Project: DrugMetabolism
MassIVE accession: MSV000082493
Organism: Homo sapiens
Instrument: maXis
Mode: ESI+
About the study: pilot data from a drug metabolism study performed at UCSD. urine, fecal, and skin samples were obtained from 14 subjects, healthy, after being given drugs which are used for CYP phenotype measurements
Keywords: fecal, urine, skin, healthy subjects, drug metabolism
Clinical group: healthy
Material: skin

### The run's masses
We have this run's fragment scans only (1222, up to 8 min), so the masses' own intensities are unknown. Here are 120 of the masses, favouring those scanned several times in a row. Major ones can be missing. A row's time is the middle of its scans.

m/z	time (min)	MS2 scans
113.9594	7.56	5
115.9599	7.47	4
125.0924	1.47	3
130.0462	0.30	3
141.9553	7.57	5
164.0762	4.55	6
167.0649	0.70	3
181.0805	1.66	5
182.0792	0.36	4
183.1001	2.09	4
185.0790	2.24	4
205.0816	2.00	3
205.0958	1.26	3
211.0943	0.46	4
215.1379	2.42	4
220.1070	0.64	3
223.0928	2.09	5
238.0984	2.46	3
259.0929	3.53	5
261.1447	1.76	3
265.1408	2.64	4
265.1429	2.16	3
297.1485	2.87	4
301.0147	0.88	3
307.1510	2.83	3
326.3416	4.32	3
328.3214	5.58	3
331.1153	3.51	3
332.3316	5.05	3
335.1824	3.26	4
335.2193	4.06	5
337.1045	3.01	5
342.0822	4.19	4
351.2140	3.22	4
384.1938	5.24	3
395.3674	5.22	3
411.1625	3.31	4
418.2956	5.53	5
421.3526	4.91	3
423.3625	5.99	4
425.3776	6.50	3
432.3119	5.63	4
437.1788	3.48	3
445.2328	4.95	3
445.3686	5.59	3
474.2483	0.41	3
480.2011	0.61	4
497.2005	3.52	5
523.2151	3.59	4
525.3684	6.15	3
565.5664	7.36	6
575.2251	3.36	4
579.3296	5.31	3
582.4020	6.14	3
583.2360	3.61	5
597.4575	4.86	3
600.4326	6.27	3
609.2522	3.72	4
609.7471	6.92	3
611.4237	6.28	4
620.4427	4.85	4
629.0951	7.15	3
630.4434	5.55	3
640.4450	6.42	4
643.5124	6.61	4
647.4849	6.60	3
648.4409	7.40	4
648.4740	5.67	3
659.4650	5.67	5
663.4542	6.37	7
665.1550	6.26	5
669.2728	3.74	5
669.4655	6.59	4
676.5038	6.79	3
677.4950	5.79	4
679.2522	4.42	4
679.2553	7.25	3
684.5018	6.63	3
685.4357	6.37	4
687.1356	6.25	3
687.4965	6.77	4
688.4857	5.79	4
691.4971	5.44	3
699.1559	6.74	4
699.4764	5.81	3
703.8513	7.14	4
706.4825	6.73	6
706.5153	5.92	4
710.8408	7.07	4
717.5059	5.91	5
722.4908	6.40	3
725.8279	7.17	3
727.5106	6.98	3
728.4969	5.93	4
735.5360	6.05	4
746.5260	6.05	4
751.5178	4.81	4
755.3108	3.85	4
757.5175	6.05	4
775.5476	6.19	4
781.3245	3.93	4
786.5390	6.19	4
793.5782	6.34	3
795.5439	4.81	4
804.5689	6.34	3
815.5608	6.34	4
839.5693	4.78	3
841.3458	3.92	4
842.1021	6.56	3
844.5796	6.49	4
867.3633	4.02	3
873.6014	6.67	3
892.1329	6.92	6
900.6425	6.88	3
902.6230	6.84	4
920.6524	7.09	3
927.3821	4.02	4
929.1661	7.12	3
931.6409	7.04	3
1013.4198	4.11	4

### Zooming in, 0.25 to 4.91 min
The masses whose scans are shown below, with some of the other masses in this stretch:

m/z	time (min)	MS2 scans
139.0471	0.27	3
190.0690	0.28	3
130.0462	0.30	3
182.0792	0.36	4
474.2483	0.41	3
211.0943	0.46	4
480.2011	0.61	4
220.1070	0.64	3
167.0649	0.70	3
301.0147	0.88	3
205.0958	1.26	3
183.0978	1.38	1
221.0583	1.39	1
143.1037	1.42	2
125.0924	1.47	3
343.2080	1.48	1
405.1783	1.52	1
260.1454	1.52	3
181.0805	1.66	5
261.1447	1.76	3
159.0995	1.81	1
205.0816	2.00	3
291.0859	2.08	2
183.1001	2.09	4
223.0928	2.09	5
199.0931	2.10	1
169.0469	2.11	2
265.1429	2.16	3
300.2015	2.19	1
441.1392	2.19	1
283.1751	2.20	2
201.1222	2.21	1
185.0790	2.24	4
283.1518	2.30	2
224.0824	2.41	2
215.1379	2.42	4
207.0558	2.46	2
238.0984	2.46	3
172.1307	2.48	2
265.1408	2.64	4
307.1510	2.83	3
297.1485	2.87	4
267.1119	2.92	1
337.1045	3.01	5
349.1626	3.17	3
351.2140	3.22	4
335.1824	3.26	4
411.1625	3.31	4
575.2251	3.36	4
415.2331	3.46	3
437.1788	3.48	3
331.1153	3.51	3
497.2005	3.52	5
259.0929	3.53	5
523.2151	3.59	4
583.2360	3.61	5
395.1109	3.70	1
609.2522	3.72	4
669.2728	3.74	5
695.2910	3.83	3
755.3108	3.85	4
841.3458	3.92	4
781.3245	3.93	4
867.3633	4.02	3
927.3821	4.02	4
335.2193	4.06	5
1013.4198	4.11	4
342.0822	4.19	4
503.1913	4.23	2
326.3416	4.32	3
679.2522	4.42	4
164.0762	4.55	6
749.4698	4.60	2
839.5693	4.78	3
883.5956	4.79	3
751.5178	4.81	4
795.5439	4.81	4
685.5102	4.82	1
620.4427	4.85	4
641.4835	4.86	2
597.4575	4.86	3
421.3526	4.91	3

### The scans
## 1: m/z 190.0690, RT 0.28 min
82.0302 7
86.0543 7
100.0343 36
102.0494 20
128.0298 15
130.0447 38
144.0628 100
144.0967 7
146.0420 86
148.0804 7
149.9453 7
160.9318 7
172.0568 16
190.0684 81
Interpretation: Tentative composition C7H12NO5+. A better scan would help confirm this.

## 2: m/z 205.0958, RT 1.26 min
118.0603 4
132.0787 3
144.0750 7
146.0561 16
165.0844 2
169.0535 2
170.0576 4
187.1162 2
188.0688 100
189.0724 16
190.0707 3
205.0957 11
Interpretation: [M+H]+ of C11H12N2O2, probably Tryptophan, NC(Cc1c[nH]c2ccccc12)C(=O)O. A better scan would help confirm this. (p = 0.87).
Candidates for C11H12N2O2 [M+H]+, with the chance of each:
- 87% Tryptophan, NC(Cc1c[nH]c2ccccc12)C(=O)O
- 13% not listed
Fragment ions:
- 188.0688 C11H10NO2+ (loss of NH3)
- 205.0957 C11H13N2O2+ (precursor)

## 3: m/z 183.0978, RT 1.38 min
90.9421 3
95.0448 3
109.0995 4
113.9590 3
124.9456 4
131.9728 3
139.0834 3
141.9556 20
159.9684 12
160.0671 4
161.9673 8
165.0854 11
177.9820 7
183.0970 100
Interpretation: Likely inorganic or metal-containing ion. A better scan would help confirm this. (p = 0.78)

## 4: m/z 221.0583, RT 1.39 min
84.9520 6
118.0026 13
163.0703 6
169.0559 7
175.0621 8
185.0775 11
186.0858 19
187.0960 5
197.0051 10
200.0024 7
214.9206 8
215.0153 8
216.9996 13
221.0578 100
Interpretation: The ion is C10H10ClN4+. A better scan would help confirm this.

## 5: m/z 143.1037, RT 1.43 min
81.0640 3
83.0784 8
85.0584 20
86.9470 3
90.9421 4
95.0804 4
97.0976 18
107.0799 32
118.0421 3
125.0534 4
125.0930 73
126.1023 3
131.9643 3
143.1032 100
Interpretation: Tentative composition C6H16NaO2+. This ion alone may not settle the call.

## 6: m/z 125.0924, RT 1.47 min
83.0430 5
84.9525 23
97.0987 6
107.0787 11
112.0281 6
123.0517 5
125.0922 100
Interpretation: Tentative composition C6H14NaO+. A better scan would help confirm this.

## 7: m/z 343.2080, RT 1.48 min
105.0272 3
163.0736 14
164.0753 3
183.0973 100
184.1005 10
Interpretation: The ion is C16H32NaO6+. A better scan would help confirm this. (p = 0.95).
Fragment ions:
- 183.0973 C8H16NaO3+

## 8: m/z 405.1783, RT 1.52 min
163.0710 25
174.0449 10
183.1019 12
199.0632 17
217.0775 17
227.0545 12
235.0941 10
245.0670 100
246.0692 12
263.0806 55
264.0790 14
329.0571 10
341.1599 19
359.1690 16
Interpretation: Tentative composition C24H25N2O4+. A better scan would help confirm this. (p = 0.73).
Fragment ions:
- 163.0710 C5H11N2O4+
- 183.1019 C10H15O3+
- 235.0941 C13H15O4+
- 263.0806 C16H11N2O2+

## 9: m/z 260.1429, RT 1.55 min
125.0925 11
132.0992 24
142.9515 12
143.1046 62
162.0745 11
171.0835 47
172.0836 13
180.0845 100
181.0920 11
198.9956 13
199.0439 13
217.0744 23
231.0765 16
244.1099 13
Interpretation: Candidate ion formulas, none certain: C11H22N3O2S+ 0.10.

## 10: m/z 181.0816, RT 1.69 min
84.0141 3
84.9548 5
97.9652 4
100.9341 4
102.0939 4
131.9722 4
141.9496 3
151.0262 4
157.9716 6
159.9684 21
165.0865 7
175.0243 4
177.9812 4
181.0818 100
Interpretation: Likely inorganic or metal-containing ion. A better scan would help confirm this. (p = 0.68)

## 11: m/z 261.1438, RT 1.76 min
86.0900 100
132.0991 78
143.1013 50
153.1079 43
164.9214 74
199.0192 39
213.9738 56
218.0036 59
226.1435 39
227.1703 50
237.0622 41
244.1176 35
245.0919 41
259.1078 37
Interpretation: The ion is C11H21N2O5+. A better scan would help confirm this.

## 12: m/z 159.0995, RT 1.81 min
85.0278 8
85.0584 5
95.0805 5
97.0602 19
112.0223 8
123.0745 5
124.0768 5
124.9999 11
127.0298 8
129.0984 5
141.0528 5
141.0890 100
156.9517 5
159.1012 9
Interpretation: Tentative composition C6H16NaO3+. This ion alone may not settle the call. (p = 0.51).
Fragment ions:
- 141.0890 C6H14NaO2+ (loss of H2O)

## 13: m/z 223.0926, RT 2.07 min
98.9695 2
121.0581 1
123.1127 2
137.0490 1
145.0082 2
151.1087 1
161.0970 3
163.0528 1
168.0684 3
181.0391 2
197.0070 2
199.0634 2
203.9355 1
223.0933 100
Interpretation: Tentative composition C10H16NaO4+. A better scan would help confirm this.

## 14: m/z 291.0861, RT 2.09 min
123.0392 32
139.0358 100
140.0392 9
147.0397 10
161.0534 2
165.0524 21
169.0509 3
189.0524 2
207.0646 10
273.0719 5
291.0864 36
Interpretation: The ion is C15H15O6+. A better scan would help confirm this. Some main peaks are unassigned, so the spectrum may be mixed.

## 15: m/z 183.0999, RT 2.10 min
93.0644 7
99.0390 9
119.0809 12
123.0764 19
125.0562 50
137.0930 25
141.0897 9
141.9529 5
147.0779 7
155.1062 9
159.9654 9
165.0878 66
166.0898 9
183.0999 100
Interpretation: Tentative composition C10H15O3+.

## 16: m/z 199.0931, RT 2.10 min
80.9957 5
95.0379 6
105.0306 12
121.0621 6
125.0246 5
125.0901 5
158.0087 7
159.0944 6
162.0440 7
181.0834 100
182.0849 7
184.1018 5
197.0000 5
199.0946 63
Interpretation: Mass differences fit H2O to 181.0834.

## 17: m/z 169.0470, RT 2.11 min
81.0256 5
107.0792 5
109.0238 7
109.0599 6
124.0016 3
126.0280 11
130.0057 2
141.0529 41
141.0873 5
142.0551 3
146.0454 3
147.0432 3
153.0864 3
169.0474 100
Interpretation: Tentative composition C6H10NaO4+. A better scan would help confirm this. (p = 0.69).
Fragment ions:
- 141.0529 C5H10NaO3+ (loss of CO)
- 169.0474 C6H10NaO4+ (precursor)

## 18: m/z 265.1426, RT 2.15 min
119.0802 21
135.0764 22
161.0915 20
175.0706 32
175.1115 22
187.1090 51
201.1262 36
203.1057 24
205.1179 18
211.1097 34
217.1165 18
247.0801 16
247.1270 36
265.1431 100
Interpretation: Likely formula C15H20O4 ([M+H]+, ion C15H21O4+).

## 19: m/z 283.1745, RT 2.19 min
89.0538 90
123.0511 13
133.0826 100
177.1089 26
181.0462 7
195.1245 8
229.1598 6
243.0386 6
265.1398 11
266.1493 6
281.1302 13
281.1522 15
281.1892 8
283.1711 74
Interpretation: The ion is C12H27O7+. A better scan would help confirm this. Some main peaks are unassigned, so the spectrum may be mixed.

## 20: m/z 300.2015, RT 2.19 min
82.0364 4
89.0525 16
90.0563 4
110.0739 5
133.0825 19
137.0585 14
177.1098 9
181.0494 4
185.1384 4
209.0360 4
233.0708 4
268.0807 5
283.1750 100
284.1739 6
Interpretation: Tentative composition C12H30NO7+. This ion alone may not settle the call. (p = 0.80).
Fragment ions:
- 137.0585 C8H9O2+
- 283.1750 C12H27O7+ (loss of NH3)

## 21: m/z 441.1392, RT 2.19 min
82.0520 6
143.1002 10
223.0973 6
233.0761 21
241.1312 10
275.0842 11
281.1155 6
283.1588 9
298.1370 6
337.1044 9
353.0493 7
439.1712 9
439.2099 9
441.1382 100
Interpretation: Candidate ion formulas, none certain: C24H26ClN2O2S+ 0.09.

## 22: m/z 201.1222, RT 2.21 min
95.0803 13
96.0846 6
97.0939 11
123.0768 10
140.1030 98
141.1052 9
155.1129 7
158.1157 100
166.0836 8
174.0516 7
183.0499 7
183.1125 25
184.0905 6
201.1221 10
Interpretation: The ion is C9H17N2O3+. A better scan would help confirm this. (p = 0.98).
Fragment ions:
- 123.0768 C3H11N2O3+ (loss of C6H6)
- 158.1157 C8H16NO2+ (loss of HNCO)
- 183.1125 C9H15N2O2+ (loss of H2O)
- 201.1221 C9H17N2O3+ (precursor)

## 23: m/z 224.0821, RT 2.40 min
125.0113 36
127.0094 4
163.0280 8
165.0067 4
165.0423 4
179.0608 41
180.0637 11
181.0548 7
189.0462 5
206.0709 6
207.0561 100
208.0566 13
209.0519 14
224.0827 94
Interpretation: The ion is C12H15ClNO+. (p = 0.98). Class: Benzene and substituted derivatives. A better scan would help confirm this.
Fragment ions:
- 179.0608 C11H12Cl+ (loss of CH3NO)
- 189.0462 C12H10Cl+ (loss of H2O + NH3)
- 206.0709 C12H13ClN+ (loss of H2O)
- 207.0561 C12H12ClO+ (loss of NH3)
- 224.0827 C12H15ClNO+ (precursor)

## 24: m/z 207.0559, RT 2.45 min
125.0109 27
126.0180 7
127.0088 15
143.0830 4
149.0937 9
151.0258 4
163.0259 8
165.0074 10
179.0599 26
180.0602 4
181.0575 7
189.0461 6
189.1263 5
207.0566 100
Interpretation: The ion is C12H12ClO+. May be an in-source fragment.

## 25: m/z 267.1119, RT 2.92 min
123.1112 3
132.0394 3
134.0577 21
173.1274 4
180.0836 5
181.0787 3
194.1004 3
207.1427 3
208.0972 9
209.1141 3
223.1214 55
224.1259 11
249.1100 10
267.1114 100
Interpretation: Tentative composition C16H15N2O2+. (p = 0.55).
Fragment ions:
- 223.1214 C15H15N2+ (loss of CO2)
- 267.1114 C16H15N2O2+ (precursor)

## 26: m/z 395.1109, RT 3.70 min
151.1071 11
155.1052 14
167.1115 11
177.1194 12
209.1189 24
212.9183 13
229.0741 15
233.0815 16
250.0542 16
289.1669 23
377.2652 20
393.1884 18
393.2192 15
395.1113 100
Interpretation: Tentative composition C20H20NaO7+. This ion alone may not settle the call.

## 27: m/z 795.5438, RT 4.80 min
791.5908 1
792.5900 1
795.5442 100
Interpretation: Tentative composition C39H80NaO14+. This ion alone may not settle the call.

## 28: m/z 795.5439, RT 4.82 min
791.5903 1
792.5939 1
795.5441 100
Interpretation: Tentative composition C39H80NaO14+. This ion alone may not settle the call.

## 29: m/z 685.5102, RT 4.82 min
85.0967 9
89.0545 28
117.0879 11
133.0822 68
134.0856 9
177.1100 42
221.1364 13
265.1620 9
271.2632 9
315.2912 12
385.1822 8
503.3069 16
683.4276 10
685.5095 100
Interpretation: Tentative composition C35H73O12+. A better scan would help confirm this.

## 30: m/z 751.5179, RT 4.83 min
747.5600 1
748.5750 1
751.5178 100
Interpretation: The ion is C37H76NaO13+. This ion alone may not settle the call.

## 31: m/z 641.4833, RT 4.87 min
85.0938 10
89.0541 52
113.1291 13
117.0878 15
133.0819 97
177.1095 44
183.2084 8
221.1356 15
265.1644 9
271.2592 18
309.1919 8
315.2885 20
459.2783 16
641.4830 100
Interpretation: Likely formula C33H68O11 ([M+H]+, ion C33H69O11+).

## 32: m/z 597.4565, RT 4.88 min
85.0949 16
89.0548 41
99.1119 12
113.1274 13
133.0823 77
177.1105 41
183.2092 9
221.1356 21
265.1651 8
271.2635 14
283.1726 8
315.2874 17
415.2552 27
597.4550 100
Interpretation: Likely formula C31H64O10 ([M+H]+, ion C31H65O10+).

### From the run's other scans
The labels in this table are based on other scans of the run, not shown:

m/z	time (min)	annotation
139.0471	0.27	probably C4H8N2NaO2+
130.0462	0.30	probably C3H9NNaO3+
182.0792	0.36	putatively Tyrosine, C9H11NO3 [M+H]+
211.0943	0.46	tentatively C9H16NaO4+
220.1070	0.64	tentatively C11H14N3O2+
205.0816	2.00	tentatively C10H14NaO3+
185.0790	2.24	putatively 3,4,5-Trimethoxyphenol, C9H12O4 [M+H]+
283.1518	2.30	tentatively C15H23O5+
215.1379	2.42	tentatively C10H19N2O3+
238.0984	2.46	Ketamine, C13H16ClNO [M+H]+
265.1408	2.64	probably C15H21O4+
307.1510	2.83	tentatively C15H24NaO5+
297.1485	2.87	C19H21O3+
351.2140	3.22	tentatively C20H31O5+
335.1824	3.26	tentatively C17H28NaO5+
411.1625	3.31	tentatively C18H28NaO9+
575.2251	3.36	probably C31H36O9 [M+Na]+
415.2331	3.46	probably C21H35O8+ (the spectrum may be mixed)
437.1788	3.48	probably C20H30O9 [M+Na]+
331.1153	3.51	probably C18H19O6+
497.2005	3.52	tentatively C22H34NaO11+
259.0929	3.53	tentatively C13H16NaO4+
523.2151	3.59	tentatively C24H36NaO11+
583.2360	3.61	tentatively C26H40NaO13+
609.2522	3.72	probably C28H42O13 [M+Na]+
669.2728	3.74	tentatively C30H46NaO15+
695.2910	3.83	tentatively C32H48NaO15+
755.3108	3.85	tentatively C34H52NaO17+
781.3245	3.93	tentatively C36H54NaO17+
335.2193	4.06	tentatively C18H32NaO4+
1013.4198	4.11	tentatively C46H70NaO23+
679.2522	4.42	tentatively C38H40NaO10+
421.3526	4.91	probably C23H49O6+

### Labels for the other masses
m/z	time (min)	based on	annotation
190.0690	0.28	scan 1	tentatively C7H12NO5+
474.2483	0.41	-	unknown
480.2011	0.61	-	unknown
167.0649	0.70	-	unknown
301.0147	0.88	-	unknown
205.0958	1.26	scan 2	likely Tryptophan, C11H12N2O2 [M+H]+
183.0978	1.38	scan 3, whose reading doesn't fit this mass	unknown
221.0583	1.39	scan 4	probably C10H10ClN4+
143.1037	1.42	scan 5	tentatively C6H16NaO2+
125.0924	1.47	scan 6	tentatively C6H14NaO+
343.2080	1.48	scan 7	probably C16H32NaO6+
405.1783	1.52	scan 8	tentatively C24H25N2O4+
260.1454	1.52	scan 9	unknown
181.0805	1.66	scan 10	probably an inorganic or metal-containing ion
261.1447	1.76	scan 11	probably C11H21N2O5+
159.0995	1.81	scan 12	tentatively C6H16NaO3+
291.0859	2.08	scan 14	probably C15H15O6+ (the spectrum may be mixed)
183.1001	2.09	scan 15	tentatively C10H15O3+
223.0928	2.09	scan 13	tentatively C10H16NaO4+
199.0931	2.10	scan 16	unknown
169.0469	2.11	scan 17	tentatively C6H10NaO4+
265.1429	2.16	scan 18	probably C15H20O4 [M+H]+
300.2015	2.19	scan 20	tentatively C12H30NO7+
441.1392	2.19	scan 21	unknown
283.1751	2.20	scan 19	probably C12H27O7+ (the spectrum may be mixed), in a PEG-type series, so probably a contaminant
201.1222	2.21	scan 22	probably C9H17N2O3+
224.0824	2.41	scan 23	probably C12H15ClNO+
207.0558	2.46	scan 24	probably C12H12ClO+
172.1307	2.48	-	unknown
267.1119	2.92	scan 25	tentatively C16H15N2O2+
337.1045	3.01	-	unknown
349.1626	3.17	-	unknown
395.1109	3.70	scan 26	tentatively C20H20NaO7+
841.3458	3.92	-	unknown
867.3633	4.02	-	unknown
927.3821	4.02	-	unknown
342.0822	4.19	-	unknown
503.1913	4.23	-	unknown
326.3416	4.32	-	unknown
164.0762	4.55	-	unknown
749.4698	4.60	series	likely a PEG-type polymer or detergent, in a series with steps of C2H4O
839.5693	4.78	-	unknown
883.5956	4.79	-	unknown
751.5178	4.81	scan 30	probably C37H76NaO13+
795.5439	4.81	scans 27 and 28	tentatively C39H80NaO14+
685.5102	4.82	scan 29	tentatively C35H73O12+
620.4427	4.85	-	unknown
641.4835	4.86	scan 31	probably C33H68O11 [M+H]+
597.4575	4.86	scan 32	probably C31H64O10 [M+H]+